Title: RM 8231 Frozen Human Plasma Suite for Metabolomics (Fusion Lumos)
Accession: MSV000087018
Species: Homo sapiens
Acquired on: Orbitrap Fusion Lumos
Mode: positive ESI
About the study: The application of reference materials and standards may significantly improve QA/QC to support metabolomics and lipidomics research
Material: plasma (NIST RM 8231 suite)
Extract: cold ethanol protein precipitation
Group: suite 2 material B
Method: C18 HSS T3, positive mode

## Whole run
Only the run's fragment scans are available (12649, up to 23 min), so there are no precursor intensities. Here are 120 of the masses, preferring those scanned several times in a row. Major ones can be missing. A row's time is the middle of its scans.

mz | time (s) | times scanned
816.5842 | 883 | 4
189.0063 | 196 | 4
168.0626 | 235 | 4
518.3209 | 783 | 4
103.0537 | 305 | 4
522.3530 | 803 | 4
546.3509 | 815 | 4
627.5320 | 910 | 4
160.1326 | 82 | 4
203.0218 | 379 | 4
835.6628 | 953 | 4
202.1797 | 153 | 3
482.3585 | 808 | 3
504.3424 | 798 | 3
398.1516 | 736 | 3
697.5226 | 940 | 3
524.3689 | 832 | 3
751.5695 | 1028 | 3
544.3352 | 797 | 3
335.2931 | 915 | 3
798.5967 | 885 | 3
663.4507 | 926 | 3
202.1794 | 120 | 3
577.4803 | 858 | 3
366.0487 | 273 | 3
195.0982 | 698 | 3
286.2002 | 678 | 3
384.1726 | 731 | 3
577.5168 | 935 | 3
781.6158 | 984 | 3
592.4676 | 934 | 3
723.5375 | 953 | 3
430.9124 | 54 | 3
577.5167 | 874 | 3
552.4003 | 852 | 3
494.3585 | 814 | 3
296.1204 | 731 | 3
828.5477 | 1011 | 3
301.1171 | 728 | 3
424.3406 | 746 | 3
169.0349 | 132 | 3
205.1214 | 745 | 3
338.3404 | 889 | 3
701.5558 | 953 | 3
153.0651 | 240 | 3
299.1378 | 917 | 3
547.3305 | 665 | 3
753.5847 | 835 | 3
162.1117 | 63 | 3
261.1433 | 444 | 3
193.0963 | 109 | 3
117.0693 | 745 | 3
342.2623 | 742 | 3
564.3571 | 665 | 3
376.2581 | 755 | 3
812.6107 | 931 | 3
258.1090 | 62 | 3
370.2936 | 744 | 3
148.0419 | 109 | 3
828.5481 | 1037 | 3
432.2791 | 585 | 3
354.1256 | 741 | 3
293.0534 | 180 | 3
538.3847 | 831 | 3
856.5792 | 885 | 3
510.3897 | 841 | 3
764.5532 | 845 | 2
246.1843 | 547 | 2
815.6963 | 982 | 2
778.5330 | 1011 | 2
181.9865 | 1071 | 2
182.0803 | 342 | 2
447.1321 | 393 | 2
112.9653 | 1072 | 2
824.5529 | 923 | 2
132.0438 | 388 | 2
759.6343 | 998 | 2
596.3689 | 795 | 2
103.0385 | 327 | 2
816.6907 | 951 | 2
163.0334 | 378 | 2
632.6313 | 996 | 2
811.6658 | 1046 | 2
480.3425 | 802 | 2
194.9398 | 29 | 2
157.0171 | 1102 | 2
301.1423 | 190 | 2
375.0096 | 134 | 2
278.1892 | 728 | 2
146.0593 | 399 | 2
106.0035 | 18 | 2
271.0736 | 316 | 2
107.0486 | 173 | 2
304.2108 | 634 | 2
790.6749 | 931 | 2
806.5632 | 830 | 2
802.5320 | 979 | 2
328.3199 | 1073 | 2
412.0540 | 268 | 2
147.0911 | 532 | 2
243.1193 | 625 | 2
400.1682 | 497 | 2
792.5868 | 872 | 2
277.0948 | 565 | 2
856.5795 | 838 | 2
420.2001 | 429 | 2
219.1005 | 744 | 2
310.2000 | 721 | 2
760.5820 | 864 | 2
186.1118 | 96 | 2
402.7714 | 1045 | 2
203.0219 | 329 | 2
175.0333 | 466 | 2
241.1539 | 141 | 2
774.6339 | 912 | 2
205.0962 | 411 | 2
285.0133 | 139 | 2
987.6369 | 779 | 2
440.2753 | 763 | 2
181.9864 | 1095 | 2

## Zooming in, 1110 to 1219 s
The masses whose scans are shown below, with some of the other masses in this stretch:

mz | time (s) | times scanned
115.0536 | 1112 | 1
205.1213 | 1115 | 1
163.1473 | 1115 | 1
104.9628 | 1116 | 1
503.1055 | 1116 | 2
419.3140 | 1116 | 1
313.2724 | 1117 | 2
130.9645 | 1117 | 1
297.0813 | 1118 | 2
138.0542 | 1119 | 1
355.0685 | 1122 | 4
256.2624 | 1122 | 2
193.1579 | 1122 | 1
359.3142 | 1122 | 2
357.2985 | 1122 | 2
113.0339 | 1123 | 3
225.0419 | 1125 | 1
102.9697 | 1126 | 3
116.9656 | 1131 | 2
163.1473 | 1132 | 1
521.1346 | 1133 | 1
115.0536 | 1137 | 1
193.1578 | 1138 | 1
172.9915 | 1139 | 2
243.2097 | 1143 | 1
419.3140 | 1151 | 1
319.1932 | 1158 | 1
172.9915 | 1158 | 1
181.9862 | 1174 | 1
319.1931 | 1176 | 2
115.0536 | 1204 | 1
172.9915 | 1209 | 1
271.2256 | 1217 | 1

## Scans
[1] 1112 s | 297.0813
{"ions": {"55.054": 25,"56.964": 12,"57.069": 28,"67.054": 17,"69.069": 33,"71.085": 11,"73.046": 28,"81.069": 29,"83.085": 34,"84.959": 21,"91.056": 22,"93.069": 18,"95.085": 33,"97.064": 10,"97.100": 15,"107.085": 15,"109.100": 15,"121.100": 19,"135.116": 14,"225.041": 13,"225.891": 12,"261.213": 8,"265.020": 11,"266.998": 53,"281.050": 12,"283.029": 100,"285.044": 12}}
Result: By mass alone: 97.064 C6H9O+, 95.085 C7H11+, 93.069 C7H9+, 83.085 C6H11+, 81.069 C6H9+, 71.085 C5H11+, 69.069 C5H9+, 67.054 C5H7+, 57.069 C4H9+, 55.054 C4H7+. Formula: undetermined. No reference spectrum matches.

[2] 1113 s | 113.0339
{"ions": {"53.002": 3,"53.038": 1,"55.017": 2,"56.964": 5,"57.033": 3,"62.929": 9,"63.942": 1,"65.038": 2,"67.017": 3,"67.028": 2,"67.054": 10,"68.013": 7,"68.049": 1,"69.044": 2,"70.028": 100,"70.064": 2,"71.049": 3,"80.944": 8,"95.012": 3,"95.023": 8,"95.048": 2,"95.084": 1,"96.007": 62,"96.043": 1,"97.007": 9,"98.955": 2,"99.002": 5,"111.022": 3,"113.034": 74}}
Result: Likely Uracil, O=c1cc[nH]c(=O)[nH]1 or a close isomer (C4H4N2O2, [M+H]+). (p = 0.81). Likely class: Diazines.
Peak formulas, by exact mass:
68.013 = C3H2NO+
70.028 = C3H4NO+
95.023 = C4H3N2O+
96.007 = C4H2NO2+
113.034 = C4H5N2O2+ (precursor)
Structure candidates for C4H4N2O2 [M+H]+, most likely first:
Uracil, O=c1cc[nH]c(=O)[nH]1, p=0.41
something else, p=0.59

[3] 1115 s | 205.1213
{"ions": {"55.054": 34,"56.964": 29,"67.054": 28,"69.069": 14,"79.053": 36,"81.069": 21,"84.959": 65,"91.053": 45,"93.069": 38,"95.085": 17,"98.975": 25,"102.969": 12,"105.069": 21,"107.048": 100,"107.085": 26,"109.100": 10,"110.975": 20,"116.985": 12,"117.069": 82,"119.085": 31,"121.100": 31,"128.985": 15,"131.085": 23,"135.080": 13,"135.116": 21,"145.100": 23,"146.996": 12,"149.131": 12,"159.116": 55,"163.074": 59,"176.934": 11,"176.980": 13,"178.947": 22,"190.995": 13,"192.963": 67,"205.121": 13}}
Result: Composition C13H17O2+; not identified further. (p = 0.99).
Peak formulas, by exact mass:
55.054 = C4H7+
67.054 = C5H7+
69.069 = C5H9+
79.053 = C6H7+
81.069 = C6H9+
91.053 = C7H7+
93.069 = C7H9+
95.085 = C7H11+
105.069 = C8H9+
107.048 = C7H7O+
107.085 = C8H11+
109.100 = C8H13+
117.069 = C9H9+
119.085 = C9H11+
121.100 = C9H13+
131.085 = C10H11+
135.080 = C9H11O+
135.116 = C10H15+
145.100 = C11H13+
149.131 = C11H17+
159.116 = C12H15+
163.074 = C10H11O2+
205.121 = C13H17O2+ (precursor)

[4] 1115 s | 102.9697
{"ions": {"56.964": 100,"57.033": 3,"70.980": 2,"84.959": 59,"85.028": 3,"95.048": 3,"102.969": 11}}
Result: Reads as calcium adduct ion (CaCH3O3+). (p = 0.91)

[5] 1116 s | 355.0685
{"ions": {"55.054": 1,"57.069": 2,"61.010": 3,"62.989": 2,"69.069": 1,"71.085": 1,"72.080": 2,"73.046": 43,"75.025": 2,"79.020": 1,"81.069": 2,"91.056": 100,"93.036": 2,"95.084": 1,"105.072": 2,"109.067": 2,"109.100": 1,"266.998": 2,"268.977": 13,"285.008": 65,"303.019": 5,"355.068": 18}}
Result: Reads as siloxane background ion. (p = 0.95)

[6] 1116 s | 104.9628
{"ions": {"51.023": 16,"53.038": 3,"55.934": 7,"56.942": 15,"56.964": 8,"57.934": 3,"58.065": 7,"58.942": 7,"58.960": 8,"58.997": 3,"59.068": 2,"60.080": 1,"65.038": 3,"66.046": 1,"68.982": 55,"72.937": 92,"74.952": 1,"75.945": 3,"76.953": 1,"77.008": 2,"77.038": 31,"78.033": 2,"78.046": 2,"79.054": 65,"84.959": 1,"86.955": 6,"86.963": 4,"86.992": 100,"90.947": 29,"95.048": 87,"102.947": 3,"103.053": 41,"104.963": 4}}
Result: Mass differences fit CH4O to 72.937. Formula: undetermined. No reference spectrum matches.

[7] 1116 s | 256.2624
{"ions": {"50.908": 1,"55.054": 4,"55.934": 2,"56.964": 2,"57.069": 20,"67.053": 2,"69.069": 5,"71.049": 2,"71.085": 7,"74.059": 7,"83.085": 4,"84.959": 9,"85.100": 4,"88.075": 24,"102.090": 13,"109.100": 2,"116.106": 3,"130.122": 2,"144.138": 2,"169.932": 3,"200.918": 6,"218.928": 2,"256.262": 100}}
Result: Likely Palmitamide, CCCCCCCCCCCCCCCC(N)=O or a close isomer (C16H33NO, [M+H]+). (p = 0.78). Likely class: Fatty Acyls.
Peak formulas, by exact mass:
55.054 = C4H7+
57.069 = C4H9+
67.053 = C5H7+
69.069 = C5H9+
71.049 = C4H7O+
71.085 = C5H11+
74.059 = C3H8NO+
83.085 = C6H11+
85.100 = C6H13+
88.075 = C4H10NO+
102.090 = C5H12NO+
109.100 = C8H13+
116.106 = C6H14NO+
130.122 = C7H16NO+
144.138 = C8H18NO+
256.262 = C16H34NO+ (precursor)
Structure candidates for C16H33NO [M+H]+, most likely first:
Palmitamide, CCCCCCCCCCCCCCCC(N)=O, p=0.33
something else, p=0.67

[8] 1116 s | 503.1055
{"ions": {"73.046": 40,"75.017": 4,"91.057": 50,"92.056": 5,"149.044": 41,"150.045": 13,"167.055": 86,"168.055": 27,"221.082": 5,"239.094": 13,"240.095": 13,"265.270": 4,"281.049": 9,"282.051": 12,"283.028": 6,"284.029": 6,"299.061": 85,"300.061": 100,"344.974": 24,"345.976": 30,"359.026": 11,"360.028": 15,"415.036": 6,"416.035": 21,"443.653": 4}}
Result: Reads as siloxane background ion. (p = 0.95)

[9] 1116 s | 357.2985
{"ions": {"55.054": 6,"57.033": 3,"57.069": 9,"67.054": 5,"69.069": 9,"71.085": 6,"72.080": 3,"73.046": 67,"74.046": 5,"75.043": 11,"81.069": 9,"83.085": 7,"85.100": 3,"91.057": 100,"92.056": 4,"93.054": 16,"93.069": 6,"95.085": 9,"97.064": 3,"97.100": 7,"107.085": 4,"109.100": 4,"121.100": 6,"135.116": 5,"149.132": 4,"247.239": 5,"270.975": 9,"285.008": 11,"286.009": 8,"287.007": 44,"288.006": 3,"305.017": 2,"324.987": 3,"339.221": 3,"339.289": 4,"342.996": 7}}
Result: Ion formula probably C21H41O4+. Much of the strong signal is not assigned to this ion.

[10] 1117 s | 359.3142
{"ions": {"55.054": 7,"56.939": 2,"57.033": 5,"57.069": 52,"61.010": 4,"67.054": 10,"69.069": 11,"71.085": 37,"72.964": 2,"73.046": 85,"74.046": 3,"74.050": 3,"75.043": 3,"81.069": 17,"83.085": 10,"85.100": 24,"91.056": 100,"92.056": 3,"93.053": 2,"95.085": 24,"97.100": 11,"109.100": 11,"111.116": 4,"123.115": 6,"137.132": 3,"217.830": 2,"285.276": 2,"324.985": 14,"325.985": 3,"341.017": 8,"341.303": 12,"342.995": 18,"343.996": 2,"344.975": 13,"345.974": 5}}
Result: Composition C21H43O4+; not identified further.

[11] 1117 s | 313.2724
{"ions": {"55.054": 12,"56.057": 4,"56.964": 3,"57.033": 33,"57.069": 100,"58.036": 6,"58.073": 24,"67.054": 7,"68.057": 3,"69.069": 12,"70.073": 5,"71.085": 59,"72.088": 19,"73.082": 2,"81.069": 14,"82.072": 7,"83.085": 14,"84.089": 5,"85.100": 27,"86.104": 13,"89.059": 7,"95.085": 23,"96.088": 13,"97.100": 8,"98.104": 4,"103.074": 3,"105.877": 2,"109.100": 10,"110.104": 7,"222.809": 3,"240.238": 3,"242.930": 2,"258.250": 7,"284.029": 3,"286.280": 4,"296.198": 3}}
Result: A weak lead: MG 16:0, C19H38O4, [M+H-H2O]+. (p = 0.50).
Peak formulas, by exact mass:
55.054 = C4H7+
57.033 = C3H5O+
57.069 = C4H9+
67.054 = C5H7+
69.069 = C5H9+
71.085 = C5H11+
81.069 = C6H9+
83.085 = C6H11+
85.100 = C6H13+
95.085 = C7H11+
97.100 = C7H13+
109.100 = C8H13+

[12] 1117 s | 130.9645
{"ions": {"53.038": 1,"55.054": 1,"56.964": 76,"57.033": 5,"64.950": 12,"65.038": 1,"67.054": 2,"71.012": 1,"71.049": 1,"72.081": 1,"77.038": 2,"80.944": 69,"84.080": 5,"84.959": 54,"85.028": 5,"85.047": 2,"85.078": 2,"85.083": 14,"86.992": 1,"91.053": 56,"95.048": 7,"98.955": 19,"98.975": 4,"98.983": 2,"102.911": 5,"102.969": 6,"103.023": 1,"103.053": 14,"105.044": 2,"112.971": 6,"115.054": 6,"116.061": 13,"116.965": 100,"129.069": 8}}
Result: Mass differences fit CH2O2 to 84.959, C2H2O3 to 56.964. Formula: undetermined. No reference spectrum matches.

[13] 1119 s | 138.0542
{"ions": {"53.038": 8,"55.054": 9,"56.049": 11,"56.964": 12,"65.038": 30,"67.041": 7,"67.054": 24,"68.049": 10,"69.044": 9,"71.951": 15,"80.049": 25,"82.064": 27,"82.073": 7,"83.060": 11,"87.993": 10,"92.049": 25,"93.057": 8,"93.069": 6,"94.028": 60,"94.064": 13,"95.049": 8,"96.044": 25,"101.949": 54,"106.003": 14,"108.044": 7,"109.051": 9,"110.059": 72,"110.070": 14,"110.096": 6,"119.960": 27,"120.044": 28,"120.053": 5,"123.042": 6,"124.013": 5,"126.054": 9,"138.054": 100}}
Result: [M+H-H2O]+ of C7H9NO3; a weak lead is 1-(2-hydroxyethyl)pyrrole-2-carboxylic acid, O=C(O)c1cccn1CCO or something close to it. (p = 0.51).
Peak formulas, by exact mass:
53.038 = C4H5+
55.054 = C4H7+
56.049 = C3H6N+
65.038 = C5H5+
67.054 = C5H7+
68.049 = C4H6N+
80.049 = C5H6N+
82.064 = C5H8N+
92.049 = C6H6N+
93.057 = C6H7N+•
94.028 = C5H4NO+
94.064 = C6H8N+
95.049 = C6H7O+
96.044 = C5H6NO+
108.044 = C6H6NO+
109.051 = C6H7NO+•
110.059 = C6H8NO+
120.044 = C7H6NO+
138.054 = C7H8NO2+ (precursor)
Structure candidates, most likely first:
1-(2-hydroxyethyl)pyrrole-2-carboxylic acid, O=C(O)c1cccn1CCO as [M+H-H2O]+, p=0.24
4,5-dihydro-1H-pyrano[3,4-b]pyrrol-7-one, O=C1OCCc2cc[nH]c21 as [M+H]+, p=0.03
something else, p=0.73

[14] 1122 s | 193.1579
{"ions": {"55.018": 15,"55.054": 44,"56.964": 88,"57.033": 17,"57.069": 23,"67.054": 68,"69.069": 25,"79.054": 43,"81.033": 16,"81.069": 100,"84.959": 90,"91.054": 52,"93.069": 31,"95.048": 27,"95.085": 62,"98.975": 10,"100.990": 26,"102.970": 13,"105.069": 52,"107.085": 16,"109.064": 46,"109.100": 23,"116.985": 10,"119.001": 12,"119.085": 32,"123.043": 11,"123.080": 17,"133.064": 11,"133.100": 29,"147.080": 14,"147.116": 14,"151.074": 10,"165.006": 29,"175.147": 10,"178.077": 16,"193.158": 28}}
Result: Composition C13H21O+; not identified further. (p = 1.00).
Peak formulas, by exact mass:
55.018 = C3H3O+
55.054 = C4H7+
57.033 = C3H5O+
57.069 = C4H9+
67.054 = C5H7+
69.069 = C5H9+
79.054 = C6H7+
81.033 = C5H5O+
81.069 = C6H9+
91.054 = C7H7+
93.069 = C7H9+
95.048 = C6H7O+
95.085 = C7H11+
105.069 = C8H9+
107.085 = C8H11+
109.064 = C7H9O+
109.100 = C8H13+
119.085 = C9H11+
123.080 = C8H11O+
133.100 = C10H13+
147.116 = C11H15+
175.147 = C13H19+
193.158 = C13H21O+ (precursor)

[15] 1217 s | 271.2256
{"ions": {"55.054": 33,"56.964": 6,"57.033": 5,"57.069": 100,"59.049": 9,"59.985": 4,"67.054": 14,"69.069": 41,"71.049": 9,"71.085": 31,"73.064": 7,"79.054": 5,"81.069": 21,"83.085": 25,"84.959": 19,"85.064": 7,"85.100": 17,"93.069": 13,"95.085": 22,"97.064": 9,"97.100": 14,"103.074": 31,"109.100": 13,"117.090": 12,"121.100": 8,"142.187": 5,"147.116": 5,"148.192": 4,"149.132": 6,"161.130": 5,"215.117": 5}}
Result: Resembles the [M+H-H2O]+ spectrum of MG 12:0 (m/z 257.2111); the precursor differs by +CH2. That gives C16H31O3+. The link is tentative.
Peak formulas, by exact mass:
55.054 = C4H7+
57.033 = C3H5O+
57.069 = C4H9+
67.054 = C5H7+
69.069 = C5H9+
71.049 = C4H7O+
71.085 = C5H11+
79.054 = C6H7+
81.069 = C6H9+
83.085 = C6H11+
85.064 = C5H9O+
85.100 = C6H13+
93.069 = C7H9+
95.085 = C7H11+
97.064 = C6H9O+
97.100 = C7H13+
103.074 = C5H11O2+
109.100 = C8H13+
117.090 = C6H13O2+
121.100 = C9H13+
147.116 = C11H15+

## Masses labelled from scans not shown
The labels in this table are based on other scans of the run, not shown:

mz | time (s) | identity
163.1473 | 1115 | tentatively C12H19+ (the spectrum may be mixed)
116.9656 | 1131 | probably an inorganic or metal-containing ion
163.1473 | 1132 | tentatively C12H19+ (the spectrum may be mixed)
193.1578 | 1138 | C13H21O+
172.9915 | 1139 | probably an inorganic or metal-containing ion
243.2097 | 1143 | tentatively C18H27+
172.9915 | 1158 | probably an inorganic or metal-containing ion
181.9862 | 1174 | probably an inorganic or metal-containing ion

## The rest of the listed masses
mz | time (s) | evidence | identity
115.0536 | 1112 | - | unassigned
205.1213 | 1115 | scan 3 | C13H17O2+
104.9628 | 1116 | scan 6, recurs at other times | unassigned (perhaps background, or a peak's tail)
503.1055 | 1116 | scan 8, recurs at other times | probably a siloxane background ion (perhaps background, or a peak's tail)
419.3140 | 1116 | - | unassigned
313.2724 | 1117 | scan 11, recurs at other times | tentatively MG 16:0, C19H38O4 [M+H-H2O]+ (perhaps background, or a peak's tail)
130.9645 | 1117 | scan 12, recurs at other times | unassigned (perhaps background, or a peak's tail)
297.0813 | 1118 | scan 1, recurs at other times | unassigned (perhaps background, or a peak's tail)
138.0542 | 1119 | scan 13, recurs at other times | tentatively 1-(2-hydroxyethyl)pyrrole-2-carboxylic acid or an isomer, C7H9NO3 [M+H-H2O]+ (perhaps background, or a peak's tail)
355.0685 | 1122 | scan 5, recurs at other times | probably a siloxane background ion (perhaps background, or a peak's tail)
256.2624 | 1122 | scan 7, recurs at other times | likely Palmitamide or an isomer, C16H33NO [M+H]+, usually a lab contaminant (perhaps background, or a peak's tail)
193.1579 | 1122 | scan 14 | C13H21O+
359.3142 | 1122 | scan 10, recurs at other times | probably C21H43O4+ (perhaps background, or a peak's tail)
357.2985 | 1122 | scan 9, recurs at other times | tentatively C21H41O4+ (the spectrum may be mixed) (perhaps background, or a peak's tail)
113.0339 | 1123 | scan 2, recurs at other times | likely Uracil or an isomer, C4H4N2O2 [M+H]+ (perhaps background, or a peak's tail)
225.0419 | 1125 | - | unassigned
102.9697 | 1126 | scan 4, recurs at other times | probably a calcium adduct ion (perhaps background, or a peak's tail)
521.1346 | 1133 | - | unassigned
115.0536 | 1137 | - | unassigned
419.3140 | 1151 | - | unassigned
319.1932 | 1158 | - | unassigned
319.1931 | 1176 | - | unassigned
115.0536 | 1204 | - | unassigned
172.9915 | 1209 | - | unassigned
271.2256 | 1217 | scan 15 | C16H31O3+